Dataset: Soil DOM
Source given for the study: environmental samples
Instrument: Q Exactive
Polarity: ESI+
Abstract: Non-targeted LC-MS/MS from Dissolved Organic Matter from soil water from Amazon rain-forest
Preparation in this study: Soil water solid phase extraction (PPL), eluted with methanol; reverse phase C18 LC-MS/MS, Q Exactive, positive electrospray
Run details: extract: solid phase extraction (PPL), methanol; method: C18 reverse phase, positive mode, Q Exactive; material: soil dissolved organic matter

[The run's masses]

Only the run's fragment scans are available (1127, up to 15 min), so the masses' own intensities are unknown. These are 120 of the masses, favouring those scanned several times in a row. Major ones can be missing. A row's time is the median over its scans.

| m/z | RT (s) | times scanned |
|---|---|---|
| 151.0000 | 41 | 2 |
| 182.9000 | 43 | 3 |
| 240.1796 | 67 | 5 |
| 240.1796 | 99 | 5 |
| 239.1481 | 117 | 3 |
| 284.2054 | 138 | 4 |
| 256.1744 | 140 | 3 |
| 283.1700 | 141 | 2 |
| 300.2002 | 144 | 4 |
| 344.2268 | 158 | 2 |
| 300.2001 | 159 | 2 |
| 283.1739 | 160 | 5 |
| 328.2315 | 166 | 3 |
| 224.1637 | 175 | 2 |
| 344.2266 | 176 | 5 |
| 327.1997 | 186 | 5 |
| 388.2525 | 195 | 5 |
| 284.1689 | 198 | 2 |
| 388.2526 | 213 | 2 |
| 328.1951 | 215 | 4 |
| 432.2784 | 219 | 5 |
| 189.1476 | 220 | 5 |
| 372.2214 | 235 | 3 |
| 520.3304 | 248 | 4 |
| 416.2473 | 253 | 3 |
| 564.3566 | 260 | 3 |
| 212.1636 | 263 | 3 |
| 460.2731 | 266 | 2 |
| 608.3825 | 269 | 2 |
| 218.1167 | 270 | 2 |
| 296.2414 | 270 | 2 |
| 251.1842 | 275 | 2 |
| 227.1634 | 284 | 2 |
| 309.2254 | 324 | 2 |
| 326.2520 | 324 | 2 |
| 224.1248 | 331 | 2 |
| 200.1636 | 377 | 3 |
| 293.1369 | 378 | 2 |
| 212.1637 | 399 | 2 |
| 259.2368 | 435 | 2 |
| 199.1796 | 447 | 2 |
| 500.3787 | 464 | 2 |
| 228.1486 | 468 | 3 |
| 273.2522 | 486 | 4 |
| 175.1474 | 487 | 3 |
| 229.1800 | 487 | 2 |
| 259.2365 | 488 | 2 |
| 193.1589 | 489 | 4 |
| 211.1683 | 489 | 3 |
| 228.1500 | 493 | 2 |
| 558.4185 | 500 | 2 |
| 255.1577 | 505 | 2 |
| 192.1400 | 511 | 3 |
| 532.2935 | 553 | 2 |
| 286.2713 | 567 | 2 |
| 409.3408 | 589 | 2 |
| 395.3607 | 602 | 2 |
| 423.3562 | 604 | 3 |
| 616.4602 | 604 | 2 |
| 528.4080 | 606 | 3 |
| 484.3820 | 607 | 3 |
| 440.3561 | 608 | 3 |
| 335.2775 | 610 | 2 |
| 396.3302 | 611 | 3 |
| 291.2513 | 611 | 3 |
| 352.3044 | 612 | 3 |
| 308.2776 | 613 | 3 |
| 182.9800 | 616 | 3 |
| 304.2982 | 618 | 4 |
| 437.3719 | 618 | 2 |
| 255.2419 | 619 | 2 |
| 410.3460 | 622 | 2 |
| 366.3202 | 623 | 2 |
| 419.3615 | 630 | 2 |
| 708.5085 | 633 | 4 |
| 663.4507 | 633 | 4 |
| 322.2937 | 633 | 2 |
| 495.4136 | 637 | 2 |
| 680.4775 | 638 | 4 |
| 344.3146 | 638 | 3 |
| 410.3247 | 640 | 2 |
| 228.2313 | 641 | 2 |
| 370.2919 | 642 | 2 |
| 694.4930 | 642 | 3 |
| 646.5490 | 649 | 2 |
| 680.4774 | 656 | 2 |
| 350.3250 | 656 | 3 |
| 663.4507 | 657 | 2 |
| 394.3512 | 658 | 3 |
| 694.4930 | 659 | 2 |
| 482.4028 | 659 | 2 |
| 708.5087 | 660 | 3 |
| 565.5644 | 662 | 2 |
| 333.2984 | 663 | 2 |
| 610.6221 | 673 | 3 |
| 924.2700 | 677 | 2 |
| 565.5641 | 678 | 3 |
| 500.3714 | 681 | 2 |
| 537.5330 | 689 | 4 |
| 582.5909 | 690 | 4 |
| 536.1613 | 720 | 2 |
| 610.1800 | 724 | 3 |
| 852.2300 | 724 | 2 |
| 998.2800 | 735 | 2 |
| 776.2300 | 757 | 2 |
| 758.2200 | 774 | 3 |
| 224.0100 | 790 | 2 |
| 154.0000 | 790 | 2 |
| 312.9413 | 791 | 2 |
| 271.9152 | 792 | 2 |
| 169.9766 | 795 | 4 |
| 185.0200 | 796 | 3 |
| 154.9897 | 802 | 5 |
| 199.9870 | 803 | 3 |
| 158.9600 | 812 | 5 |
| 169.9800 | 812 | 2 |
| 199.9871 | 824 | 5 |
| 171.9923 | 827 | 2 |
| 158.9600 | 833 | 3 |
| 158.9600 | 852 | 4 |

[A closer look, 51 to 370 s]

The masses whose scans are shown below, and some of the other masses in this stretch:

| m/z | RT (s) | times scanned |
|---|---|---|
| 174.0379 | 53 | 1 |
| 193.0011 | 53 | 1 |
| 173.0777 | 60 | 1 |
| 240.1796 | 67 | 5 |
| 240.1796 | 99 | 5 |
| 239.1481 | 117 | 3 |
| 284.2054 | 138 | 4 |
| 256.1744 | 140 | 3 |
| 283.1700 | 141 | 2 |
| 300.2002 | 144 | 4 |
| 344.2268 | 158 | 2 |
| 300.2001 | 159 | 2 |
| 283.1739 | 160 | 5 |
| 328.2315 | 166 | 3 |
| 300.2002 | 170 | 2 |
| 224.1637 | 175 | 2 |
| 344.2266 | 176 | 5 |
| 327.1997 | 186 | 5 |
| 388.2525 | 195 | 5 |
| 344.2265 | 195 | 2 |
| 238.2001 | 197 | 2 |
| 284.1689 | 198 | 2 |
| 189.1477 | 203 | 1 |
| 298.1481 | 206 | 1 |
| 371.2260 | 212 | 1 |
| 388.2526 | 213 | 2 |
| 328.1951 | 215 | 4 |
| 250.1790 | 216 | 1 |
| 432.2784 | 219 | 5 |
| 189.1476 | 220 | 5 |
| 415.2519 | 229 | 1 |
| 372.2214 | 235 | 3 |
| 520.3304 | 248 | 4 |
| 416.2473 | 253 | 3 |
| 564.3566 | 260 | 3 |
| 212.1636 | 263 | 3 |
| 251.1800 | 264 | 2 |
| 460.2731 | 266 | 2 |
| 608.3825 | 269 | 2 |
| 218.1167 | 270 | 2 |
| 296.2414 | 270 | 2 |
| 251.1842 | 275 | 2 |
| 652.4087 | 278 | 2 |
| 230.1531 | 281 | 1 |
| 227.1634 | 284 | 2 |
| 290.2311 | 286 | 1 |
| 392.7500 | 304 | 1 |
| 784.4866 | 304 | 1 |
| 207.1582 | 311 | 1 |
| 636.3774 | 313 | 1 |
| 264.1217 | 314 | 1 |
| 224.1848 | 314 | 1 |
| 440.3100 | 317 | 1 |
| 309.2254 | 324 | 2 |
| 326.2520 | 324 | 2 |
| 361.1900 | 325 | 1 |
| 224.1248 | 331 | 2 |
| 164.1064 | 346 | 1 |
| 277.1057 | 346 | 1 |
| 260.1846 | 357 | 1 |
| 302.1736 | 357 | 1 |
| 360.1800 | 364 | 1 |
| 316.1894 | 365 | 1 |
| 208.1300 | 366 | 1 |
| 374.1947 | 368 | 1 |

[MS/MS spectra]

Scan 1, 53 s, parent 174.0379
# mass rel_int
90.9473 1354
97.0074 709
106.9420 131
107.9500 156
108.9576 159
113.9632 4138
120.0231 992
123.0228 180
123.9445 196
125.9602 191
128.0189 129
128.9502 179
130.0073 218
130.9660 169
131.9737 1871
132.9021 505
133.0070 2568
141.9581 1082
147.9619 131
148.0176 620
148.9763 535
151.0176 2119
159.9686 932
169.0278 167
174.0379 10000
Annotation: Composition C5H5N5NaO+; not identified further. This ion alone may not settle the call. Much of the strong signal is not assigned to this ion.

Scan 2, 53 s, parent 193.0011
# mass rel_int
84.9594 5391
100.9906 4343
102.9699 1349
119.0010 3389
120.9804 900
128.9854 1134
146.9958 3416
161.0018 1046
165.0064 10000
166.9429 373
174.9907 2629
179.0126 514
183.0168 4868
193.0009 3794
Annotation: Reads as calcium adduct ion (CaC4H9O6+). Confidence 0.97.

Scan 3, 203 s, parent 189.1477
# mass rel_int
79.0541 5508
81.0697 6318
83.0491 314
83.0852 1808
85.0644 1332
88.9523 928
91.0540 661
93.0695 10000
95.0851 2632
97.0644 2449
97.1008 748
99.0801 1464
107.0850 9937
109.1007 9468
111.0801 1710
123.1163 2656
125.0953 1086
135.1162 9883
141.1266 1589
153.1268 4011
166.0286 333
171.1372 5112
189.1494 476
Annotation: C10H21O3+; most likely C10H20O3 as [M+H]+. No structure assigned. Confidence 0.95.
Peaks: 79.0541 C6H7+; 81.0697 C6H9+; 83.0852 C6H11+; 85.0644 C5H9O+; 91.0540 C7H7+; 93.0695 C7H9+; 95.0851 C7H11+; 97.0644 C6H9O+; 97.1008 C7H13+; 99.0801 C6H11O+; 107.0850 C8H11+; 109.1007 C8H13+; 111.0801 C7H11O+; 123.1163 C9H15+; 125.0953 C8H13O+; 135.1162 C10H15+; 141.1266 C9H17O+; 153.1268 C10H17O+; 171.1372 C10H19O2+; 189.1494 precursor

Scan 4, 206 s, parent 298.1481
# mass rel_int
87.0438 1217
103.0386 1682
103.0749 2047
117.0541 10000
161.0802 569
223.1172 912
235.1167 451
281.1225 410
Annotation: Composition C11H24NO8+; not identified further. Confidence 1.00. Likely class: Carboxylic acids and derivatives.
Peaks: 87.0438 C4H7O2+; 103.0386 C4H7O3+; 103.0749 C5H11O2+; 117.0541 C5H9O3+; 161.0802 C7H13O4+; 223.1172 C9H19O6+; 235.1167 C10H19O6+; 281.1225 C11H21O8+

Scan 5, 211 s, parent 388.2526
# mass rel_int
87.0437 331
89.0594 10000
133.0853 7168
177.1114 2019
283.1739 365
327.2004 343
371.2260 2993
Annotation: [M+NH4]+ of C16H34O9: Octaethylene glycol, OCCOCCOCCOCCOCCOCCOCCOCCO. Confidence 0.91. Likely class: Organooxygen compounds.
Peaks: 89.0594 C4H9O2+ from *CCOCCO; 133.0853 C6H13O3+ from *CCOCCOCCO; 177.1114 C8H17O4+ from *CCOCCOCCOCCO; 371.2260 C16H35O9+
Candidates for C16H34O9 [M+NH4]+, with the chance of each: 91% Octaethylene glycol, OCCOCCOCCOCCOCCOCCOCCOCCO; 9% none of these

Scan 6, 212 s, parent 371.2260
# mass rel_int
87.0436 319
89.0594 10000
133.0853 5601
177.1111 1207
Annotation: Comes out with scan 5, and together they fit one molecule, C16H34O9, as [M+NH4]+ there and [M+H]+ here. The ion is then C16H35O9+.
Peaks: 89.0594 C4H9O2+; 133.0853 C6H13O3+; 177.1111 C8H17O4+

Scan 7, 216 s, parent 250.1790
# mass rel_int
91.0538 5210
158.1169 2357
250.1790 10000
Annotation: C15H24NO2+; most likely C15H24NO2 as [M]+. No structure assigned. Confidence 0.91. Likely class: Benzene and substituted derivatives.
Peaks: 91.0538 C7H7+; 158.1169 C8H16NO2+; 250.1790 precursor
Candidates for C15H24NO2 [M]+, with the chance of each: 23% C[N+](C)(CCCCCC(=O)O)Cc1ccccc1 (in silico); 77% none of these

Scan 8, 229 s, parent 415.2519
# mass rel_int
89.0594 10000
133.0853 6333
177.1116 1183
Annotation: [M+H]+ of C18H38O10: Nonaethylene glycol, OCCOCCOCCOCCOCCOCCOCCOCCOCCO. Confidence 0.92. Likely class: Organooxygen compounds.
Peaks: 89.0594 C4H9O2+ from *CCOCCO; 133.0853 C6H13O3+ from *CCOCCOCCO; 177.1116 C8H17O4+ from *CCOCCOCCOCCO
Candidates for C18H38O10 [M+H]+, with the chance of each: 92% Nonaethylene glycol, OCCOCCOCCOCCOCCOCCOCCOCCOCCO; 8% none of these

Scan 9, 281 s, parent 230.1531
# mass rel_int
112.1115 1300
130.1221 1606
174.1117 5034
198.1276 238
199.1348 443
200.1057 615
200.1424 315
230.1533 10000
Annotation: Tentative composition C15H20NO+.

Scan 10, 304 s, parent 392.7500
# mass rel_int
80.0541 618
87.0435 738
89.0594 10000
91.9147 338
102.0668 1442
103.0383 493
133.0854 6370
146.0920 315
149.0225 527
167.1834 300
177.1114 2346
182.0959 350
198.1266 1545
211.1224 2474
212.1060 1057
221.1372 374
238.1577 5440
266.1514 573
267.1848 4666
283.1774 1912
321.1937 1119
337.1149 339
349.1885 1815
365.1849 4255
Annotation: Small ions: 133.0854 C6H13O3+, 89.0594 C4H9O2+, 87.0435 C4H7O2+. No formula scored well. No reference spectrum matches.

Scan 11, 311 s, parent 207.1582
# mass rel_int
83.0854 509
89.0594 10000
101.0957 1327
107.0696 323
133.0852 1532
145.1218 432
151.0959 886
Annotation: Composition C10H23O4+; not identified further. Confidence 1.00. Likely class: Organooxygen compounds.
Peaks: 83.0854 C6H11+; 89.0594 C4H9O2+; 101.0957 C6H13O+; 133.0852 C6H13O3+; 145.1218 C8H17O2+; 151.0959 C6H15O4+

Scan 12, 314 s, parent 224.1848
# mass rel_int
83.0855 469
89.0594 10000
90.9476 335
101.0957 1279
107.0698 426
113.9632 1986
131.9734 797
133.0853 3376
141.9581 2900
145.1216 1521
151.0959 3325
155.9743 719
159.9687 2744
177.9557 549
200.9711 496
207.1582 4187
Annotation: [M+NH4]+ of C10H22O4: Triethylene glycol monobutyl ether, CCCCOCCOCCOCCO. Confidence 0.99. Likely class: Organooxygen compounds.
Peaks: 83.0855 C6H11+; 89.0594 C4H9O2+ from *CCOCCO; 101.0957 C6H13O+ from *CCOCCCC; 107.0698 C4H11O3+ from *OCCOCCO; 145.1216 C8H17O2+ from *CCOCCOCCCC; 151.0959 C6H15O4+ from *OCCOCCOCCO; 207.1582 C10H23O4+
Candidates for C10H22O4 [M+NH4]+, with the chance of each: 99% Triethylene glycol monobutyl ether, CCCCOCCOCCOCCO; 1% none of these

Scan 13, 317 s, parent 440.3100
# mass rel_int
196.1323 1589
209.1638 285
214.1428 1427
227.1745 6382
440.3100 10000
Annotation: Formula candidates: C23H42N3O5+ 0.89. Top candidate: [M+H]+ of C23H41N3O5. Assuming C23H42N3O5+: assigned ions: 227.1745 C12H23N2O2+, 214.1428 C11H20NO3+, 209.1638 C12H21N2O+, 196.1323 C11H18NO2+. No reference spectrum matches.

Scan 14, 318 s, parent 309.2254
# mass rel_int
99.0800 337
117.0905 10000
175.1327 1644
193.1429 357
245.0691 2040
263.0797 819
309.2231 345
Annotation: C15H33O6+; most likely C15H32O6 as [M+H]+. No structure assigned. Confidence 0.97. Likely class: Organooxygen compounds.
Peaks: 117.0905 C6H13O2+; 175.1327 C9H19O3+; 309.2231 precursor
Candidates for C15H32O6 [M+H]+, with the chance of each: 20% PPG (5), CC(O)COC(C)COC(C)COC(C)COC(C)CO; 10% OCCCOCCCOCCCOCCCOCCCO; 8% CC(O)COCC(C)OC(C)COCC(C)OC(C)CO; 5% CC(O)COC(C)COCC(C)OCC(C)OCC(C)O; 3% CC(O)COCC(C)OCC(C)OCC(C)OCC(C)O (in silico); 54% none of these

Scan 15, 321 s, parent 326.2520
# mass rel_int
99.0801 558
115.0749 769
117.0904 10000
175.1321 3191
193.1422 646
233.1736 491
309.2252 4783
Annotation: Elutes with scan 14, and the two masses fit one molecule, C15H32O6, as [M+H]+ there and [M+NH4]+ here. Tentatively PPG (5), CC(O)COC(C)COC(C)COC(C)COC(C)CO or a related isomer (C15H32O6, [M+NH4]+). Confidence 0.57. Likely class: Organooxygen compounds.
Peaks: 99.0801 C6H11O+; 115.0749 C6H11O2+; 117.0904 C6H13O2+; 175.1321 C9H19O3+; 193.1422 C9H21O4+; 233.1736 C12H25O4+; 309.2252 C15H33O6+
Candidates for C15H32O6 [M+NH4]+, with the chance of each: 33% PPG (5), CC(O)COC(C)COC(C)COC(C)COC(C)CO; 22% OCCCOCCCOCCCOCCCOCCCO; 6% CC(O)COCC(C)OCC(C)OCC(C)OCC(C)O (in silico); 4% CC(O)COC(C)COCC(C)OCC(C)OCC(C)O; 3% CC(O)COCC(C)OC(C)COCC(C)OC(C)CO; 32% none of these

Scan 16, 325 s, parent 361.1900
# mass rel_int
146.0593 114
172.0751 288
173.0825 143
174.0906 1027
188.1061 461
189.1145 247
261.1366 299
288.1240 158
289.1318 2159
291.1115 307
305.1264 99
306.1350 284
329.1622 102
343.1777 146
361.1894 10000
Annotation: Composition C23H25N2O2+; not identified further. Confidence 0.90. Likely class: Indoles and derivatives.
Peaks: 146.0593 C9H8NO+; 172.0751 C11H10NO+; 174.0906 C11H12NO+; 188.1061 C12H14NO+; 189.1145 C12H15NO+•; 289.1318 C19H17N2O+; 291.1115 C18H15N2O2+; 305.1264 C19H17N2O2+; 306.1350 C19H18N2O2+•; 361.1894 precursor

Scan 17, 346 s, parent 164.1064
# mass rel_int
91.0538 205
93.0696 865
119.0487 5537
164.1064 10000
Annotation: Composition C10H14NO+; not identified further. Confidence 1.00. Likely class: Benzene and substituted derivatives.
Peaks: 93.0696 C7H9+; 119.0487 C8H7O+; 164.1064 precursor

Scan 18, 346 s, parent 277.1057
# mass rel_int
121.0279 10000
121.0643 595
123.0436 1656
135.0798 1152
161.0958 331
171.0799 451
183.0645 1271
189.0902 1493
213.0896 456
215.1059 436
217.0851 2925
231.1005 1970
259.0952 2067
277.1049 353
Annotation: C15H17O5+; most likely C15H16O5 as [M+H]+. No structure assigned. Confidence 0.91.
Peaks: 121.0279 C7H5O2+; 121.0643 C8H9O+; 123.0436 C7H7O2+; 135.0798 C9H11O+; 171.0799 C12H11O+; 183.0645 C9H11O4+; 189.0902 C12H13O2+; 213.0896 C14H13O2+; 215.1059 C14H15O2+; 217.0851 C13H13O3+; 231.1005 C14H15O3+; 259.0952 C15H15O4+; 277.1049 precursor

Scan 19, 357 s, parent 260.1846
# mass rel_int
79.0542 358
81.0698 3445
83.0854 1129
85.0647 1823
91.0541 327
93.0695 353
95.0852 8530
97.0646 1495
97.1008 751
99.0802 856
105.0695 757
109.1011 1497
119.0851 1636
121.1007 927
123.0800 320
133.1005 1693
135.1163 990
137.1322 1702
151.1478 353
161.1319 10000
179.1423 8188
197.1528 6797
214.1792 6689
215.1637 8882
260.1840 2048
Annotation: Composition C13H26NO4+; not identified further. Confidence 0.99.
Peaks: 81.0698 C6H9+; 83.0854 C6H11+; 85.0647 C5H9O+; 95.0852 C7H11+; 97.0646 C6H9O+; 97.1008 C7H13+; 99.0802 C6H11O+; 105.0695 C8H9+; 109.1011 C8H13+; 119.0851 C9H11+; 121.1007 C9H13+; 133.1005 C10H13+; 135.1163 C10H15+; 137.1322 C10H17+; 161.1319 C12H17+; 179.1423 C12H19O+; 197.1528 C12H21O2+; 214.1792 C12H24NO2+; 215.1637 C12H23O3+; 260.1840 precursor

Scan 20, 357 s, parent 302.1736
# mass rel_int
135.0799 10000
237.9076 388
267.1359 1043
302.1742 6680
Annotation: Composition C18H24NO3+; not identified further. Confidence 1.00. Likely class: Benzene and substituted derivatives.
Peaks: 135.0799 C9H11O+; 302.1742 precursor

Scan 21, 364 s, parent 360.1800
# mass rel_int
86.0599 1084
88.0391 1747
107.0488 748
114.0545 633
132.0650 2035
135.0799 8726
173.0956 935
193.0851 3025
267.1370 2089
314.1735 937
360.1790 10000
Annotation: C20H26NO5+; most likely C20H25NO5 as [M+H]+. No structure assigned. Confidence 0.97. Likely class: Benzene and substituted derivatives.
Peaks: 86.0599 C4H8NO+; 88.0391 C3H6NO2+; 107.0488 C7H7O+; 114.0545 C5H8NO2+; 132.0650 C5H10NO3+; 135.0799 C9H11O+; 173.0956 C12H13O+; 193.0851 C11H13O3+; 267.1370 C18H19O2+; 314.1735 C19H24NO3+; 360.1790 precursor
Candidates for C20H25NO5 [M+H]+, with the chance of each: 16% CC(C)(c1ccc(O)cc1)c1ccc(OCC(O)CNCC(=O)O)cc1 (in silico); 84% none of these

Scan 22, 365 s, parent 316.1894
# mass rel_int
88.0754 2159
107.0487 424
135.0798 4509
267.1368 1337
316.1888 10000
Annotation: C19H26NO3+; most likely C19H25NO3 as [M+H]+. No structure assigned. Confidence 1.00. Likely class: Benzene and substituted derivatives.
Peaks: 88.0754 C4H10NO+; 107.0487 C7H7O+; 135.0798 C9H11O+; 267.1368 C18H19O2+; 316.1888 precursor
Candidates for C19H25NO3 [M+H]+, with the chance of each: 21% CNCC(O)COc1ccc(C(C)(C)c2ccc(O)cc2)cc1 (in silico); 79% none of these

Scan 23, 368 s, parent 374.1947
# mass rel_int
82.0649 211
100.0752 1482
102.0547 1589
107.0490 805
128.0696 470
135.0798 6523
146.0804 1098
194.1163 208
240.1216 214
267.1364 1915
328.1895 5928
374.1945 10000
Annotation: C21H28NO5+; most likely C21H27NO5 as [M+H]+. No structure assigned. Confidence 1.00. Likely class: Benzene and substituted derivatives.
Peaks: 100.0752 C5H10NO+; 102.0547 C4H8NO2+; 107.0490 C7H7O+; 128.0696 C6H10NO2+; 135.0798 C9H11O+; 146.0804 C6H12NO3+; 267.1364 C18H19O2+; 328.1895 C20H26NO3+; 374.1945 precursor
Candidates for C21H27NO5 [M+H]+, with the chance of each: 13% CC(NCC(O)COc1ccc(C(C)(C)c2ccc(O)cc2)cc1)C(=O)O (in silico); 87% none of these

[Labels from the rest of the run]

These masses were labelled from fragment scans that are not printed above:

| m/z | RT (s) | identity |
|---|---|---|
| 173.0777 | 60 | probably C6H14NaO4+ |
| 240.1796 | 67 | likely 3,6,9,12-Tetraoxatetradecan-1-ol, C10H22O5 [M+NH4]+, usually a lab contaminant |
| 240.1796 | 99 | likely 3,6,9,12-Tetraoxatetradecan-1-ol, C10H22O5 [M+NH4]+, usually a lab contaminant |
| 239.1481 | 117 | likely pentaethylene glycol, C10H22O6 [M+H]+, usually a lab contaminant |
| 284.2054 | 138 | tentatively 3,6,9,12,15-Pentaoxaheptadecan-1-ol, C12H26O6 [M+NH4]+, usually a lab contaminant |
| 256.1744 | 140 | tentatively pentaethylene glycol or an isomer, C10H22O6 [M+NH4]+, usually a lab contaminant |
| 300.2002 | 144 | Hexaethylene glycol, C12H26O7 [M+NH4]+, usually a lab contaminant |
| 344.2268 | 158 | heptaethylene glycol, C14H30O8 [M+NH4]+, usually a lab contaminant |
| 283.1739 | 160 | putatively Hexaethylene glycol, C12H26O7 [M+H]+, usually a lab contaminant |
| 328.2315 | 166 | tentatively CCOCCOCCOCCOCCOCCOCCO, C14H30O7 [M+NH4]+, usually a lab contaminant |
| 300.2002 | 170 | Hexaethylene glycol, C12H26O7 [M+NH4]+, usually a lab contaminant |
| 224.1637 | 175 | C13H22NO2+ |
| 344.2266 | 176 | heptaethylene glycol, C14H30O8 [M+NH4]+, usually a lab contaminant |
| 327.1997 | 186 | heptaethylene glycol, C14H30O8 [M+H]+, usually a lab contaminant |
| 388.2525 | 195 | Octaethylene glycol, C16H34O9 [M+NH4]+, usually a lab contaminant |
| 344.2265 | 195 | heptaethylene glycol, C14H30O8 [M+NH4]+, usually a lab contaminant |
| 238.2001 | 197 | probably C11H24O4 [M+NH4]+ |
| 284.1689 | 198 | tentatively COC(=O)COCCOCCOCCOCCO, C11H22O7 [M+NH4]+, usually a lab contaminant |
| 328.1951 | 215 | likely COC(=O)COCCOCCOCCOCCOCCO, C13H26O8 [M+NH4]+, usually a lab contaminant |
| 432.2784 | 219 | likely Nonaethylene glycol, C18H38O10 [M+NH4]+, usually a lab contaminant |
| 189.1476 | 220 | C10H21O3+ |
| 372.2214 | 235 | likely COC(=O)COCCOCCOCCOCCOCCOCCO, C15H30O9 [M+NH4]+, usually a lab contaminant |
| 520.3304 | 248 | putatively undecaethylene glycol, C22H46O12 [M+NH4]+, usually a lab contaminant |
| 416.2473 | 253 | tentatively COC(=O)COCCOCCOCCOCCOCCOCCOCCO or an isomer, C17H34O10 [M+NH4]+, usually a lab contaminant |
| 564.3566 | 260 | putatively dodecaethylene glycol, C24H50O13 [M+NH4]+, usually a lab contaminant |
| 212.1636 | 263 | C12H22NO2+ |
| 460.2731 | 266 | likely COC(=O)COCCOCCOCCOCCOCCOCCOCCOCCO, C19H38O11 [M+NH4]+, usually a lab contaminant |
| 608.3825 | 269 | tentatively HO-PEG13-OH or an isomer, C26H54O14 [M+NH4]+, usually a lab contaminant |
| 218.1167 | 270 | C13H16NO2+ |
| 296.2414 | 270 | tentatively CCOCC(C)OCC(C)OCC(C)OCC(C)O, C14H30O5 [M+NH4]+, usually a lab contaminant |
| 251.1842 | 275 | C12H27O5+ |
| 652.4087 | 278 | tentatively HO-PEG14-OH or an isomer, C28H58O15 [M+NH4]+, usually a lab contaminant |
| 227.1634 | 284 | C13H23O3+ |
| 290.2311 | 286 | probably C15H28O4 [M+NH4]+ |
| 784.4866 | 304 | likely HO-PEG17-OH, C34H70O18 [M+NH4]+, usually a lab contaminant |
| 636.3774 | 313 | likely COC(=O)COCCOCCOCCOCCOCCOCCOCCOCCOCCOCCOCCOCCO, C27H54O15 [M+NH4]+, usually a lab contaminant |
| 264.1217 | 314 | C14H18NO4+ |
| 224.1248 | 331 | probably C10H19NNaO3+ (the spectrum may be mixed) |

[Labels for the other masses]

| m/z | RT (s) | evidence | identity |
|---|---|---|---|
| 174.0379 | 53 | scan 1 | probably C5H5N5NaO+ (the spectrum may be mixed) |
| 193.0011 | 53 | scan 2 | probably a calcium adduct ion |
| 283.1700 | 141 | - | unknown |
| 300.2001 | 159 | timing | probably [M+NH4]+ of the molecule that gives 283.1739 (putatively Hexaethylene glycol), usually a lab contaminant |
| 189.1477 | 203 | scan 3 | probably C10H20O3 [M+H]+ |
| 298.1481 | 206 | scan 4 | C11H24NO8+ |
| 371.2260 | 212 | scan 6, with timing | probably [M+H]+ of the molecule that gives 388.2526 (Octaethylene glycol), usually a lab contaminant |
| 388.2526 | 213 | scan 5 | Octaethylene glycol, C16H34O9 [M+NH4]+, usually a lab contaminant |
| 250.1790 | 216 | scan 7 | probably C15H24NO2 [M]+ |
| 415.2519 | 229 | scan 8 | Nonaethylene glycol, C18H38O10 [M+H]+, usually a lab contaminant |
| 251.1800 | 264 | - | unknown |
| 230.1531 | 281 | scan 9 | tentatively C15H20NO+ |
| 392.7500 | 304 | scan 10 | unknown |
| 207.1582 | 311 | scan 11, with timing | probably [M+H]+ of the molecule that gives 224.1848 (Triethylene glycol monobutyl ether), usually a lab contaminant |
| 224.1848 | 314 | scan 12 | Triethylene glycol monobutyl ether, C10H22O4 [M+NH4]+, usually a lab contaminant |
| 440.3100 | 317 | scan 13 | unknown |
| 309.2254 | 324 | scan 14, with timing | probably [M+H]+ of the molecule that gives 326.2520 (tentatively PPG (5) or an isomer), usually a lab contaminant |
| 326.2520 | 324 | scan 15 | tentatively PPG (5) or an isomer, C15H32O6 [M+NH4]+, usually a lab contaminant |
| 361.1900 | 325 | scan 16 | C23H25N2O2+ |
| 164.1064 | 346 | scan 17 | C10H14NO+ |
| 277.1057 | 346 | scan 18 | probably C15H16O5 [M+H]+ |
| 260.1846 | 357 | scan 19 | C13H26NO4+ |
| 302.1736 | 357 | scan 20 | C18H24NO3+ |
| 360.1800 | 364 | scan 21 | probably C20H25NO5 [M+H]+ |
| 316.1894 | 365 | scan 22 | probably C19H25NO3 [M+H]+ |
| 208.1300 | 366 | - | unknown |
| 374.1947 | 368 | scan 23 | probably C21H27NO5 [M+H]+ |

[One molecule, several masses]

- At 160 s, 2 masses probably come from one molecule, putatively Hexaethylene glycol (C12H26O7), usually a lab contaminant: 283.1739 [M+H]+ and 300.2001 [M+NH4]+.
- At 213 s, 2 masses probably come from one molecule, Octaethylene glycol (C16H34O9), usually a lab contaminant: 388.2526 [M+NH4]+ and 371.2260 [M+H]+.
- At 314 s, 2 masses probably come from one molecule, Triethylene glycol monobutyl ether (C10H22O4), usually a lab contaminant: 224.1848 [M+NH4]+ and 207.1582 [M+H]+.
- At 324 s, 2 masses probably come from one molecule, tentatively PPG (5) or an isomer (C15H32O6), usually a lab contaminant: 326.2520 [M+NH4]+ and 309.2254 [M+H]+.